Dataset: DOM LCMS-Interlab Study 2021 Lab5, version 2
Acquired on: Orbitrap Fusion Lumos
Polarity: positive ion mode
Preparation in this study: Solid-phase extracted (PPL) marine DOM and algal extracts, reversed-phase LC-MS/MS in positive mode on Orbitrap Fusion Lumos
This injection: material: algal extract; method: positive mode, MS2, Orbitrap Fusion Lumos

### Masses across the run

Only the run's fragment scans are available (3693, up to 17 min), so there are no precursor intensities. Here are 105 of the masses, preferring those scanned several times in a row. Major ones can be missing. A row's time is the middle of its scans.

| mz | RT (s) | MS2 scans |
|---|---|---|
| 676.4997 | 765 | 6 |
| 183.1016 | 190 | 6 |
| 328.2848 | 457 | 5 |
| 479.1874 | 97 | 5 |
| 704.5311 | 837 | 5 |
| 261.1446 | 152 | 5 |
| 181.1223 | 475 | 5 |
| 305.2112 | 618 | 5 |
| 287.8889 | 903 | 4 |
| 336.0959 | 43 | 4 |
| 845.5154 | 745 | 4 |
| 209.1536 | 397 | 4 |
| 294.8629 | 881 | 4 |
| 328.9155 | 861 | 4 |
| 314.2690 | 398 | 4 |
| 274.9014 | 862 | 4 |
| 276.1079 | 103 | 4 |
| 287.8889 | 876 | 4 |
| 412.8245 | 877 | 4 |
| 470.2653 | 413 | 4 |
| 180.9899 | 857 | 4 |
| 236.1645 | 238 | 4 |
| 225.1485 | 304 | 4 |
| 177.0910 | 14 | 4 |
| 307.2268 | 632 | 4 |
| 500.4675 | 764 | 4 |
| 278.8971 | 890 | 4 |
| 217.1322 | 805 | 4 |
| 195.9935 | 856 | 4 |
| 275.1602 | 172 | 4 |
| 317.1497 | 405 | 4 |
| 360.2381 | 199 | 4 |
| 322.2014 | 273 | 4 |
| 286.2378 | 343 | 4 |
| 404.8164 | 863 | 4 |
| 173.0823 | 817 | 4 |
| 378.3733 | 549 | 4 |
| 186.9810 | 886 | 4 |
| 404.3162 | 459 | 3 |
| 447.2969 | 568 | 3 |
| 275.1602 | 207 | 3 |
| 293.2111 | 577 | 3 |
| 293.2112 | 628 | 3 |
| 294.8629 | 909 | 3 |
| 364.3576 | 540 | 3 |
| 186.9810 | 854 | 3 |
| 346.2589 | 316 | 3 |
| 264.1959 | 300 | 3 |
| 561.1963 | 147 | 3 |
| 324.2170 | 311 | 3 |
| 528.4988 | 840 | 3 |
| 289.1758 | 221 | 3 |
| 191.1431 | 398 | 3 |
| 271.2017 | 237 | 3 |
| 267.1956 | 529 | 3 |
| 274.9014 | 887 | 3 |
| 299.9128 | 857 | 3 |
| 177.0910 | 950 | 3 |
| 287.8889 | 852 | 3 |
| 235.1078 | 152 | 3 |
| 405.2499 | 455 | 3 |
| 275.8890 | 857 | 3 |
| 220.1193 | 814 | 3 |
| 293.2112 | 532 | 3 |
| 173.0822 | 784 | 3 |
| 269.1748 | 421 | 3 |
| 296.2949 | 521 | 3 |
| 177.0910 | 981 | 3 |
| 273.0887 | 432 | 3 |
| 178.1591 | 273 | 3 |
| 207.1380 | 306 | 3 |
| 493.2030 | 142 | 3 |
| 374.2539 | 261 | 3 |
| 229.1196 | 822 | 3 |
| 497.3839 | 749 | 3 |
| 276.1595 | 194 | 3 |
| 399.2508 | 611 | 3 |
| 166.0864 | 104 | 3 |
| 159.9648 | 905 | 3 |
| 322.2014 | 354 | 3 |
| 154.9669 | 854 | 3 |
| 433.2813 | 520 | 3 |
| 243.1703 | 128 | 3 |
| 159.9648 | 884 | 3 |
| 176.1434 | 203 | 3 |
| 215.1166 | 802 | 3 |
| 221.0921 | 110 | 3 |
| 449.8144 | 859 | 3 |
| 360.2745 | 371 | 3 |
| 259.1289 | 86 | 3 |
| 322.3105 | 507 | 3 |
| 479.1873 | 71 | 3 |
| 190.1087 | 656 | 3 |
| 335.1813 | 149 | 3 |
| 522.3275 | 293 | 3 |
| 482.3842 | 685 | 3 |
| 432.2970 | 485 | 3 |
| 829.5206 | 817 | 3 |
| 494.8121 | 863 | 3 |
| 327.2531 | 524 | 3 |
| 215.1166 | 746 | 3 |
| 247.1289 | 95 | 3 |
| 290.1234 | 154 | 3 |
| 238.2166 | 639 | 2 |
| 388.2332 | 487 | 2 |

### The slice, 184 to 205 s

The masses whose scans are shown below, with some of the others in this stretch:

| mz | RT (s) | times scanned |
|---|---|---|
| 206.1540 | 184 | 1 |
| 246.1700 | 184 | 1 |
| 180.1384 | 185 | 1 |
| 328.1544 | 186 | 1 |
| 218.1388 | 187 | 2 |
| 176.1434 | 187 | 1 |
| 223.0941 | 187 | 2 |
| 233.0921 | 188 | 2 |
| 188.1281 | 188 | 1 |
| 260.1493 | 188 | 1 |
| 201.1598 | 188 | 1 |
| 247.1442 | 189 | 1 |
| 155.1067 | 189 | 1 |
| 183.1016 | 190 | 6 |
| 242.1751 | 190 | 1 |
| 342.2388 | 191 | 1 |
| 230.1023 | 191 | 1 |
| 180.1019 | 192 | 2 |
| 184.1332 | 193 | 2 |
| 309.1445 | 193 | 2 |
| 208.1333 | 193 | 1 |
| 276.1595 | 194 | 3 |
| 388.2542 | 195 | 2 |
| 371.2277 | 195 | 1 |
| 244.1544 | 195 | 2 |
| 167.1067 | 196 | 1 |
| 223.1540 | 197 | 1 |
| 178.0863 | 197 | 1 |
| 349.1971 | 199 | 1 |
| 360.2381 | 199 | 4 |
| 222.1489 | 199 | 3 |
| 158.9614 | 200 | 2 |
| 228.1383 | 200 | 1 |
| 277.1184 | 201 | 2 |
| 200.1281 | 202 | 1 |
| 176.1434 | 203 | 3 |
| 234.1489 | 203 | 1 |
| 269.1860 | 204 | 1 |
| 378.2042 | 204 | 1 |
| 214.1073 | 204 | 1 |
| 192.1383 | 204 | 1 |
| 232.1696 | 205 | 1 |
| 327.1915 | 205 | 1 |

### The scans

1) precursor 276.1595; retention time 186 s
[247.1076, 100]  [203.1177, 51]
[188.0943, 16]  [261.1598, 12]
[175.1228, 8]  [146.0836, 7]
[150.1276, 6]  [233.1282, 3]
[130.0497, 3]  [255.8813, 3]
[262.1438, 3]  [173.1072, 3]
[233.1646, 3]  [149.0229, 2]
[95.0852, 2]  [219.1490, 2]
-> Probably not a sample metabolite as such: calcium adduct ion, CaC10H26N3O3+. Estimated probability 0.57.

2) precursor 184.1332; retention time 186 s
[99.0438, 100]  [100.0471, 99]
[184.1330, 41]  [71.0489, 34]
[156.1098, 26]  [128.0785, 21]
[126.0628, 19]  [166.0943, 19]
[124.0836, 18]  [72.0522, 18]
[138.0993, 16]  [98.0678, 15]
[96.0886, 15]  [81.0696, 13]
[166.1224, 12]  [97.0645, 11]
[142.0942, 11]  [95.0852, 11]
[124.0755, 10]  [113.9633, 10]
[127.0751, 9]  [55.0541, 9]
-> Likely formula C10H17NO2 ([M+H]+, ion C10H18NO2+).

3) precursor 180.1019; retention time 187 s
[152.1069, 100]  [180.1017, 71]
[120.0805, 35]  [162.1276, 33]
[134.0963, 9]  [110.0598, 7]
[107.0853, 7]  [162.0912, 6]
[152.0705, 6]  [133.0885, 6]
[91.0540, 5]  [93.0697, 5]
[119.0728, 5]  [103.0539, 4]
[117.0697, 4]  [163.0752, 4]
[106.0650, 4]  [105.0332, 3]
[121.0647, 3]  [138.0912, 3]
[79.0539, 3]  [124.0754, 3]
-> Tentatively fusaric acid, CCCCc1ccc(C(=O)O)nc1 or a related isomer (C10H13NO2, [M+H]+). Estimated probability 0.70.
Ranked candidates for C10H13NO2 [M+H]+: fusaric acid, CCCCc1ccc(C(=O)O)nc1, p=0.30; not listed, p=0.70
Annotated peaks: m/z 91.0540 C7H7+; m/z 93.0697 C7H9+; m/z 107.0853 C8H11+; m/z 110.0598 C6H8NO+; m/z 120.0805 C8H10N+; m/z 134.0963 C9H12N+; m/z 152.0705 C8H10NO2+; m/z 152.1069 C9H14NO+; m/z 162.0912 C10H12NO+; m/z 180.1017 C10H14NO2+ (precursor)

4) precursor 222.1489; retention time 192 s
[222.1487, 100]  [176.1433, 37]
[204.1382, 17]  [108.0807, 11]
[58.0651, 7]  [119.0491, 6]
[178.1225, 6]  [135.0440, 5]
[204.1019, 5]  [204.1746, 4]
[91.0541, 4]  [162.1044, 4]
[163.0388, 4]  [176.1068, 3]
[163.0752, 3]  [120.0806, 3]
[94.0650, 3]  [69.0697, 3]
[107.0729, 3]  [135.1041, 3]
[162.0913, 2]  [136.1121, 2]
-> Composition C13H20NO2+; not identified further. Estimated probability 0.99.
Annotated peaks: m/z 58.0651 C3H8N+; m/z 69.0697 C5H9+; m/z 91.0541 C7H7+; m/z 94.0650 C6H8N+; m/z 108.0807 C7H10N+; m/z 119.0491 C8H7O+; m/z 120.0806 C8H10N+; m/z 135.0440 C8H7O2+; m/z 136.1121 C9H14N+; m/z 162.0913 C10H12NO+; m/z 162.1044 C11H14O+•; m/z 163.0752 C10H11O2+; m/z 176.1068 C11H14NO+; m/z 176.1433 C12H18N+; m/z 178.1225 C11H16NO+; m/z 204.1382 C13H18NO+; m/z 222.1487 C13H20NO2+ (precursor)

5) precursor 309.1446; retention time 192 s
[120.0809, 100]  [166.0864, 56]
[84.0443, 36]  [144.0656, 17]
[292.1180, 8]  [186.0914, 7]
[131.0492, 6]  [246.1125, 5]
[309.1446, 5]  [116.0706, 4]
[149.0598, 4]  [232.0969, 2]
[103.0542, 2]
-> Likely formula C15H20N2O5 ([M+H]+, ion C15H21N2O5+). Estimated probability 0.99. Likely class: Carboxylic acids and derivatives.
Ranked candidates for C15H20N2O5 [M+H]+: COC(=O)C(N)CCC(=O)NC(Cc1ccccc1)C(=O)O (in silico), p=0.16; not listed, p=0.84
Annotated peaks: m/z 84.0443 C4H6NO+; m/z 120.0809 C8H10N+; m/z 131.0492 C9H7O+; m/z 144.0656 C6H10NO3+; m/z 166.0864 C9H12NO2+; m/z 186.0914 C12H12NO+; m/z 246.1125 C14H16NO3+; m/z 292.1180 C15H18NO5+; m/z 309.1446 C15H21N2O5+ (precursor)

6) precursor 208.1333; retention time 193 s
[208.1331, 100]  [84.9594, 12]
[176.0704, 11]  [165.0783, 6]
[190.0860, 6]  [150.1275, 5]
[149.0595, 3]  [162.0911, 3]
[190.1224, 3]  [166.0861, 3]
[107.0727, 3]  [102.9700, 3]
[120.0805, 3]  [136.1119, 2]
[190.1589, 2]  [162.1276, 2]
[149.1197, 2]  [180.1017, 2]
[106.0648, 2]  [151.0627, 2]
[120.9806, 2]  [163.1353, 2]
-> Composition C12H18NO2+; not identified further. Estimated probability 0.95.
Annotated peaks: m/z 106.0648 C7H8N+; m/z 107.0727 C7H9N+•; m/z 120.0805 C8H10N+; m/z 136.1119 C9H14N+; m/z 149.0595 C9H9O2+; m/z 149.1197 C10H15N+•; m/z 150.1275 C10H16N+; m/z 151.0627 C8H9NO2+•; m/z 162.0911 C10H12NO+; m/z 162.1276 C11H16N+; m/z 163.1353 C11H17N+•; m/z 165.0783 C9H11NO2+•; m/z 166.0861 C9H12NO2+; m/z 180.1017 C10H14NO2+; m/z 190.1224 C12H16NO+; m/z 208.1331 C12H18NO2+ (precursor)

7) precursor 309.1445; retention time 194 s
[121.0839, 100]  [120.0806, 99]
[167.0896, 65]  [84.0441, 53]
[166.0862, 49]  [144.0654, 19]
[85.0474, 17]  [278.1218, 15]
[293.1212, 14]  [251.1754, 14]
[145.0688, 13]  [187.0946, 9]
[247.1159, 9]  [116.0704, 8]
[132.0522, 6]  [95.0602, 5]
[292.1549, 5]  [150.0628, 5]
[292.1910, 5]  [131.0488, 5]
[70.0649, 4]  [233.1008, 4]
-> Likely formula C15H20N2O5 ([M+H]+, ion C15H21N2O5+). Much of the strong signal is not assigned to this ion.

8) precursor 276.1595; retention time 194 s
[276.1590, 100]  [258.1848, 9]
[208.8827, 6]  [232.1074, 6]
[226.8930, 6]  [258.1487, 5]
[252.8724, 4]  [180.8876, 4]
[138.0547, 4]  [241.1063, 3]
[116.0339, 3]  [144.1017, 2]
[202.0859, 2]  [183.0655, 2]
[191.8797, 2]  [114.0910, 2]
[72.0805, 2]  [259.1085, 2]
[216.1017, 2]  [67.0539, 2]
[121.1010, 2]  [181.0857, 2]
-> Tentative composition C16H22NO3+. The call may need more than this one scan.

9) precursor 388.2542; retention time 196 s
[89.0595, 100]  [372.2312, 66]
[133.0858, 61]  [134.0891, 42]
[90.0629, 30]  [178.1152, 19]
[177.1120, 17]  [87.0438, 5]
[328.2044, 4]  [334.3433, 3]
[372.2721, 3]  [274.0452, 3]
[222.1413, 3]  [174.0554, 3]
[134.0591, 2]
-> Likely Octaethylene glycol, OCCOCCOCCOCCOCCOCCOCCOCCO (C16H34O9, [M+NH4]+). Estimated probability 0.79. Likely class: Organooxygen compounds.
Ranked candidates for C16H34O9 [M+NH4]+: Octaethylene glycol, OCCOCCOCCOCCOCCOCCOCCOCCO, p=0.79; not listed, p=0.21
Annotated peaks: m/z 87.0438 C4H7O2+; m/z 89.0595 C4H9O2+; m/z 133.0858 C6H13O3+; m/z 177.1120 C8H17O4+

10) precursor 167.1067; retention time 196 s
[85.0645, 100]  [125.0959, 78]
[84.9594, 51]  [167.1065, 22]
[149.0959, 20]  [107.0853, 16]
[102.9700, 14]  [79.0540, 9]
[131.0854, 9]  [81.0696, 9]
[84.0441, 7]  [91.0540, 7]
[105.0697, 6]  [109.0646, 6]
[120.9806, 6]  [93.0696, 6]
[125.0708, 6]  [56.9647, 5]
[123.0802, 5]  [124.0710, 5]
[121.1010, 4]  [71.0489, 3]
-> Likely formula C10H14O2 ([M+H]+, ion C10H15O2+). Estimated probability 0.87.
Annotated peaks: m/z 79.0540 C6H7+; m/z 81.0696 C6H9+; m/z 85.0645 C5H9O+; m/z 91.0540 C7H7+; m/z 93.0696 C7H9+; m/z 105.0697 C8H9+; m/z 107.0853 C8H11+; m/z 109.0646 C7H9O+; m/z 121.1010 C9H13+; m/z 123.0802 C8H11O+; m/z 125.0959 C8H13O+; m/z 131.0854 C10H11+; m/z 149.0959 C10H13O+; m/z 167.1065 C10H15O2+ (precursor)

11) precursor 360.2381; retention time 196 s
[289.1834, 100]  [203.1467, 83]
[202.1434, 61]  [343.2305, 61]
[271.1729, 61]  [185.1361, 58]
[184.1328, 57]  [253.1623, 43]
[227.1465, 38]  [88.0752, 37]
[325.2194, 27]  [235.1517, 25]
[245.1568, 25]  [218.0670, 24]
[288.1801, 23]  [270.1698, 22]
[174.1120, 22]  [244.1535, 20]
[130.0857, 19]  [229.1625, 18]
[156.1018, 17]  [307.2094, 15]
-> Composition C18H34NO6+; not identified further. This scan alone may not settle the call. Much of the strong signal is not assigned to this ion.

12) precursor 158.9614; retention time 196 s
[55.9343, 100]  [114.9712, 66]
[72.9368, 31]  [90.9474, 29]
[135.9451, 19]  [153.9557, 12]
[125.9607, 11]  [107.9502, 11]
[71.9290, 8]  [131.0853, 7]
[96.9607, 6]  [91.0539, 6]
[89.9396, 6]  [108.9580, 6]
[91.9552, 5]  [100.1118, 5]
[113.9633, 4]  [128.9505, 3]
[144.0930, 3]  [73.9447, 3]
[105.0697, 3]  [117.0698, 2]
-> Likely salt cluster ion. Estimated probability 0.80.

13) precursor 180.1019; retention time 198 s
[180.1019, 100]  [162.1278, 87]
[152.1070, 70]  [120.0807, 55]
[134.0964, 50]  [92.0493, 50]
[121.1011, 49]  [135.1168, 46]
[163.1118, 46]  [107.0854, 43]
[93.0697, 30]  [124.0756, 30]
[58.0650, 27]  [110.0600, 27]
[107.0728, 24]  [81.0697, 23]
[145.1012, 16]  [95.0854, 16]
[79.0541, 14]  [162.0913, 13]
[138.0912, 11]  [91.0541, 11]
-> Composition C10H14NO2+; not identified further. Estimated probability 1.00.
Annotated peaks: m/z 58.0650 C3H8N+; m/z 79.0541 C6H7+; m/z 81.0697 C6H9+; m/z 91.0541 C7H7+; m/z 92.0493 C6H6N+; m/z 93.0697 C7H9+; m/z 95.0854 C7H11+; m/z 107.0728 C7H9N+•; m/z 107.0854 C8H11+; m/z 110.0600 C6H8NO+; m/z 120.0807 C8H10N+; m/z 121.1011 C9H13+; m/z 124.0756 C7H10NO+; m/z 134.0964 C9H12N+; m/z 138.0912 C8H12NO+; m/z 152.1070 C9H14NO+; m/z 162.0913 C10H12NO+; m/z 180.1019 C10H14NO2+ (precursor)

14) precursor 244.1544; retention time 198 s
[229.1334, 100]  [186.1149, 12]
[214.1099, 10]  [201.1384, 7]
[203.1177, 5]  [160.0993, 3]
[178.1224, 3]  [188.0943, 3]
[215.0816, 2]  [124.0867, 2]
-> Composition C12H22NO4+; not identified further. This scan alone may not settle the call. Much of the strong signal is not assigned to this ion.

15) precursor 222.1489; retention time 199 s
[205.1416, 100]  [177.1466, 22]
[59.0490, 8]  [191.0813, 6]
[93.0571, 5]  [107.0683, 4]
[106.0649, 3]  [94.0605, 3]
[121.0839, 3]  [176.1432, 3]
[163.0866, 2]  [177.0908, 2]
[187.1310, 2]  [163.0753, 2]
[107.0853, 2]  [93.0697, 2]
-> Composition C13H20NO2+; not identified further. This scan alone may not settle the call. Much of the strong signal is not assigned to this ion.

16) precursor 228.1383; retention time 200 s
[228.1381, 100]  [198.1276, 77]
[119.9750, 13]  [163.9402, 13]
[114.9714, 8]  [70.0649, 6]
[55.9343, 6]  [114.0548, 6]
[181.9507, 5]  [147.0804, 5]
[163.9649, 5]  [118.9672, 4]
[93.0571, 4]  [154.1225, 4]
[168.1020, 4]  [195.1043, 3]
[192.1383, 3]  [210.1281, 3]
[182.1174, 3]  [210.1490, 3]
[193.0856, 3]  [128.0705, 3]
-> Tentative composition C15H18NO+. Estimated probability 0.79.
Annotated peaks: m/z 70.0649 C4H8N+; m/z 147.0804 C10H11O+; m/z 198.1276 C14H16N+; m/z 210.1281 C15H16N+; m/z 228.1381 C15H18NO+ (precursor)

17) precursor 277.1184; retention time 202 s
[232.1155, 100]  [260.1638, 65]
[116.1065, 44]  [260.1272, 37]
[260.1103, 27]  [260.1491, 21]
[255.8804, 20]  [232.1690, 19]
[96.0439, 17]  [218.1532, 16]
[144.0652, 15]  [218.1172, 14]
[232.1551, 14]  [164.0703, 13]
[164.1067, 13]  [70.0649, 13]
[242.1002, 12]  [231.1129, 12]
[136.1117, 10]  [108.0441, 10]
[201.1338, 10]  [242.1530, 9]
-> Tentative composition C14H17N2O4+. This scan alone may not settle the call. Much of the strong signal is not assigned to this ion.

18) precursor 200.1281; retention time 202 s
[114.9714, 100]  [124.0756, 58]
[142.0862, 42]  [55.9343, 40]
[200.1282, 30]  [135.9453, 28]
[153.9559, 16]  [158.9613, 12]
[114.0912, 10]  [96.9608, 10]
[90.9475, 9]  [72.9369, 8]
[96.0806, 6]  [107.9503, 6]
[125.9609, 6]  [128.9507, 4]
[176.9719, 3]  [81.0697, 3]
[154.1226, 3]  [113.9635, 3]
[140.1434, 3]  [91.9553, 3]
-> Tentative composition C10H18NO3+. This ion alone may not settle the call. Much of the strong signal is not assigned to this ion.

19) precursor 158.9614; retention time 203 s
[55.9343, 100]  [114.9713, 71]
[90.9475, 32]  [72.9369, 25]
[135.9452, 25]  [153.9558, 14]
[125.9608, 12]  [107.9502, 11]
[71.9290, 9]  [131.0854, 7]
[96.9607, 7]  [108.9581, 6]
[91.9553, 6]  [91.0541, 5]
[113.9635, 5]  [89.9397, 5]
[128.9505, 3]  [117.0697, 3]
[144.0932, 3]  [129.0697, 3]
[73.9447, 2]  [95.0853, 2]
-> Likely salt cluster ion. Estimated probability 0.80.

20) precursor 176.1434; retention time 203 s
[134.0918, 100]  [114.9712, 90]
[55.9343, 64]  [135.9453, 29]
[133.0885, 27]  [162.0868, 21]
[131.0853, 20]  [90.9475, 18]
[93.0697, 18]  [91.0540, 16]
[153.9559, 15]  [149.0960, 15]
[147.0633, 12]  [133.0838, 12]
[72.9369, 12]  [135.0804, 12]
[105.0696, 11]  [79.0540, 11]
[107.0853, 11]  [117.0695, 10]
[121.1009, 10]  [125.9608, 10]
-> Tentative composition C12H18N+. Much of the strong signal is not assigned to this ion.

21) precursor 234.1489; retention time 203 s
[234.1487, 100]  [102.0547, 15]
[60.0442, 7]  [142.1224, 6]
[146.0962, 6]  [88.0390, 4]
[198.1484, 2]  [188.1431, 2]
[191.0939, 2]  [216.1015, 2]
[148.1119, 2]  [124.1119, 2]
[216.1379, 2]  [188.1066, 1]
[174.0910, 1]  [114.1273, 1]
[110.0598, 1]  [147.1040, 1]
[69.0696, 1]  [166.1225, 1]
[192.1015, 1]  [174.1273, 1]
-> Composition C14H20NO2+; not identified further. Estimated probability 0.97.
Annotated peaks: m/z 60.0442 C2H6NO+; m/z 69.0696 C5H9+; m/z 88.0390 C3H6NO2+; m/z 102.0547 C4H8NO2+; m/z 110.0598 C6H8NO+; m/z 114.1273 C7H16N+; m/z 124.1119 C8H14N+; m/z 142.1224 C8H16NO+; m/z 146.0962 C10H12N+; m/z 148.1119 C10H14N+; m/z 166.1225 C10H16NO+; m/z 174.0910 C11H12NO+; m/z 174.1273 C12H16N+; m/z 188.1066 C12H14NO+; m/z 188.1431 C13H18N+; m/z 191.0939 C11H13NO2+•; m/z 192.1015 C11H14NO2+; m/z 216.1379 C14H18NO+; m/z 234.1487 C14H20NO2+ (precursor)

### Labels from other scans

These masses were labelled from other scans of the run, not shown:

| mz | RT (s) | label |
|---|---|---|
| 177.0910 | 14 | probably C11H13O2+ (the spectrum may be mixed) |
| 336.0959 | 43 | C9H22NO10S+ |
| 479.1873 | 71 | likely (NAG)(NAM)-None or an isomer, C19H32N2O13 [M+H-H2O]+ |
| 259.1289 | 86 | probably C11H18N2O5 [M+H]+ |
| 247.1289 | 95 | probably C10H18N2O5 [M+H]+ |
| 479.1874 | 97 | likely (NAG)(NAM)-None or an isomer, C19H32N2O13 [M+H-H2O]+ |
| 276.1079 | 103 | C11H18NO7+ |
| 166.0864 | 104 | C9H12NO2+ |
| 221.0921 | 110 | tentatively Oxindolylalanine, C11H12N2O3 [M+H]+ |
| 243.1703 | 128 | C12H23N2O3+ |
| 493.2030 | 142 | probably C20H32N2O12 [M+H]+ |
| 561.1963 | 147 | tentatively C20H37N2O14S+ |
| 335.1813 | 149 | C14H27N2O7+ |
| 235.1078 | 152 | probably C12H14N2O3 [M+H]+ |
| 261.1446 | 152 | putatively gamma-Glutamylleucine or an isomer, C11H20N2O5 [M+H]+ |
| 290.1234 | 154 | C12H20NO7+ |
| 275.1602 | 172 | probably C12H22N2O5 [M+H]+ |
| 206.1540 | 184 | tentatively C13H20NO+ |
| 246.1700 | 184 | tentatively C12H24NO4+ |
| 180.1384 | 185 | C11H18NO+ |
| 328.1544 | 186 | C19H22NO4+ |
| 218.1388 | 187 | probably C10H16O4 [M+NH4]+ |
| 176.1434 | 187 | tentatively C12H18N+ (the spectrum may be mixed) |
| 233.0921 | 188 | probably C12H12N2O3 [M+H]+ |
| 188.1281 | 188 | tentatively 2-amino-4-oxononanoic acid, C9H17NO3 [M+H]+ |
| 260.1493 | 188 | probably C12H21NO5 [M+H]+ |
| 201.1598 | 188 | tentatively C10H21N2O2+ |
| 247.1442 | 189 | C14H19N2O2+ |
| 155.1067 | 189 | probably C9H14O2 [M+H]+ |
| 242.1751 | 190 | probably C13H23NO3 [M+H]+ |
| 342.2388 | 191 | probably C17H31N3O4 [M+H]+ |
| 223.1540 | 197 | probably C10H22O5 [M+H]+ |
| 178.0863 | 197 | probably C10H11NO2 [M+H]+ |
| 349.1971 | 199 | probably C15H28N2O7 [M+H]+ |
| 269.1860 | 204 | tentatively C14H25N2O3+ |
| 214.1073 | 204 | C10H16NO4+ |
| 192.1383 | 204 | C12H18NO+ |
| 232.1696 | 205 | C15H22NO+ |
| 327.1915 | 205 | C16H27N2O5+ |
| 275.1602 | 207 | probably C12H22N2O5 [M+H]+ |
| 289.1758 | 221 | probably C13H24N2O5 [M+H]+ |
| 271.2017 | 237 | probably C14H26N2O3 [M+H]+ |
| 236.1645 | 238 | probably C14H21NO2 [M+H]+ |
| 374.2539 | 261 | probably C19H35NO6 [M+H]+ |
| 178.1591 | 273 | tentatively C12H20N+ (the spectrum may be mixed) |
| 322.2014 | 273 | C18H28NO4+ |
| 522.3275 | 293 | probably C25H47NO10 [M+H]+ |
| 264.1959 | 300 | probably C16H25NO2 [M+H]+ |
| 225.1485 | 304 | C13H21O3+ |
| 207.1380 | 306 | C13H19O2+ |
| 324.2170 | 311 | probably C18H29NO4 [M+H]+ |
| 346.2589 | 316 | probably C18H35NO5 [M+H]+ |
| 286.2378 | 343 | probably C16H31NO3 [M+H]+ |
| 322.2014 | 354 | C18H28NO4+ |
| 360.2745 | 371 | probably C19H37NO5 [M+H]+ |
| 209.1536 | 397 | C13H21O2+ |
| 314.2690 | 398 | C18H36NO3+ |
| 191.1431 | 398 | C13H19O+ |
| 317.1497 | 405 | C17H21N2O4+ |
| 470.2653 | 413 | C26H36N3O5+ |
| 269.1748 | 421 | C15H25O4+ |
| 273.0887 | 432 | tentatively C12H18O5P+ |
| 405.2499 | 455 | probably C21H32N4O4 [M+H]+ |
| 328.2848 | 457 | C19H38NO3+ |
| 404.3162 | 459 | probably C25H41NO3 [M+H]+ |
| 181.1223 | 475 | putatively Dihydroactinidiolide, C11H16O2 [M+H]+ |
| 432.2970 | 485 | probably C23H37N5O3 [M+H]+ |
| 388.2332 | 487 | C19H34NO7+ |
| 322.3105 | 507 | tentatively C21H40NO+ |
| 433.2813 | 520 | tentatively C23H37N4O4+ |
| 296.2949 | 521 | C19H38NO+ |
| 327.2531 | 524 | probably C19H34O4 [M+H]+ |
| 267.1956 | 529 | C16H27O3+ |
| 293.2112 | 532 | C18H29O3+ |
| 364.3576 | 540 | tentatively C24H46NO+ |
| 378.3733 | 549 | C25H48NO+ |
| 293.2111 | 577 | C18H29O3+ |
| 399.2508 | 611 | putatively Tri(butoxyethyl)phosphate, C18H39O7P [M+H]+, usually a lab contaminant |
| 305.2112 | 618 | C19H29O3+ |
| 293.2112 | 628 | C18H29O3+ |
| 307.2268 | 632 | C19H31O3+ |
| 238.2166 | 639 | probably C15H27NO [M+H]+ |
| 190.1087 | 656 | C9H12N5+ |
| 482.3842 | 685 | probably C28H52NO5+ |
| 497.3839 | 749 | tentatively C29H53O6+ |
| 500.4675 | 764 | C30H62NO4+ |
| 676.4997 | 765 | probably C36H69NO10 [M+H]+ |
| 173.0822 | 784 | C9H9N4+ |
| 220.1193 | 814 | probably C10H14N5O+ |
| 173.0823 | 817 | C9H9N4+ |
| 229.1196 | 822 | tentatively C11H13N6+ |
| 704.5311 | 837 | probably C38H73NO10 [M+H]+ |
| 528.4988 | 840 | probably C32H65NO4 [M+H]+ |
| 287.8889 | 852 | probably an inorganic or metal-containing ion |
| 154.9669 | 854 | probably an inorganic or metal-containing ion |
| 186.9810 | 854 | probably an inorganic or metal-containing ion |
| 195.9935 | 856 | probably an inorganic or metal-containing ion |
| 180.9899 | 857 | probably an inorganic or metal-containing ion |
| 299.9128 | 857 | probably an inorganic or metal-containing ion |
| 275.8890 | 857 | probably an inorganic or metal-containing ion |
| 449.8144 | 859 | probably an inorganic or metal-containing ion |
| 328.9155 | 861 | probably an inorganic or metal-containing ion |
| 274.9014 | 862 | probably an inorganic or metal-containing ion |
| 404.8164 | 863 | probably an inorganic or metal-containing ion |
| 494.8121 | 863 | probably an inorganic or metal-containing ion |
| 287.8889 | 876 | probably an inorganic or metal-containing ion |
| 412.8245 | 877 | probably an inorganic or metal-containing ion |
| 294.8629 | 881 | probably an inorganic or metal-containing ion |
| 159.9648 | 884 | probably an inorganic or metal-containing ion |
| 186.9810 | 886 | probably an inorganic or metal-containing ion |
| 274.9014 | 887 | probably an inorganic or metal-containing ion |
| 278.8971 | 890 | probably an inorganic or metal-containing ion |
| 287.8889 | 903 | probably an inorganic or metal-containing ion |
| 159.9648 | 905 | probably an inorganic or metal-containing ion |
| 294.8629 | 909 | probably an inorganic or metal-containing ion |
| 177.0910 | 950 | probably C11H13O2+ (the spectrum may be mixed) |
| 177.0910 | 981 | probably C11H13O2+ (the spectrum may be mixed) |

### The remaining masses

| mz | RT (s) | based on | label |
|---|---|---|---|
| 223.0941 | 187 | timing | probably [M+Na]+ of the molecule that gives 218.1388 (C10H16O4) |
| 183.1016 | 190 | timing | probably [M+H-H2O]+ of the molecule that gives 218.1388 (C10H16O4) |
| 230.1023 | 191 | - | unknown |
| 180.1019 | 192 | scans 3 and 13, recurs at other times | tentatively fusaric acid or an isomer, C10H13NO2 [M+H]+ (perhaps background, or a peak's tail) |
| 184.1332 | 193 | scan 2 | probably C10H17NO2 [M+H]+ |
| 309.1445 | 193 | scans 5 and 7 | probably C15H20N2O5 [M+H]+ |
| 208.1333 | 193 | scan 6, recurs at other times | C12H18NO2+ (perhaps background, or a peak's tail) |
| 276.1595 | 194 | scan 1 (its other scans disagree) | probably a calcium adduct ion |
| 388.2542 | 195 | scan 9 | likely Octaethylene glycol, C16H34O9 [M+NH4]+, usually a lab contaminant |
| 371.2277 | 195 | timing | probably [M+H]+ of the molecule that gives 388.2542 (likely Octaethylene glycol), usually a lab contaminant |
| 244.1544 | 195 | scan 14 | probably C12H22NO4+ (the spectrum may be mixed) |
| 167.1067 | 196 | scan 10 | probably C10H14O2 [M+H]+ |
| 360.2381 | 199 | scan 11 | probably C18H34NO6+ (the spectrum may be mixed) |
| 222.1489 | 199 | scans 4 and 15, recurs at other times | C13H20NO2+ (perhaps background, or a peak's tail) |
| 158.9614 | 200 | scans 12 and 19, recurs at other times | probably a salt cluster ion (perhaps background, or a peak's tail) |
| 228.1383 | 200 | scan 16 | tentatively C15H18NO+ |
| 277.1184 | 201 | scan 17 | tentatively C14H17N2O4+ (the spectrum may be mixed) |
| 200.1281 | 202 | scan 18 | tentatively C10H18NO3+ (the spectrum may be mixed) |
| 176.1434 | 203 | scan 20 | tentatively C12H18N+ (the spectrum may be mixed) |
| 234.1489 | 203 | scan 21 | C14H20NO2+ |
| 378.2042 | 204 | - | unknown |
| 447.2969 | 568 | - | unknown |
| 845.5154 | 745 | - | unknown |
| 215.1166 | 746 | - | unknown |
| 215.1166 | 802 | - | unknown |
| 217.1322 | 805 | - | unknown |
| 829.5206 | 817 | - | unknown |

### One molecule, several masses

- At 187 s, 3 masses probably come from one molecule, C10H16O4: 218.1388 [M+NH4]+, 223.0941 [M+Na]+ and 183.1016 [M+H-H2O]+.
- At 195 s, 2 masses probably come from one molecule, likely Octaethylene glycol (C16H34O9), usually a lab contaminant: 388.2542 [M+NH4]+ and 371.2277 [M+H]+.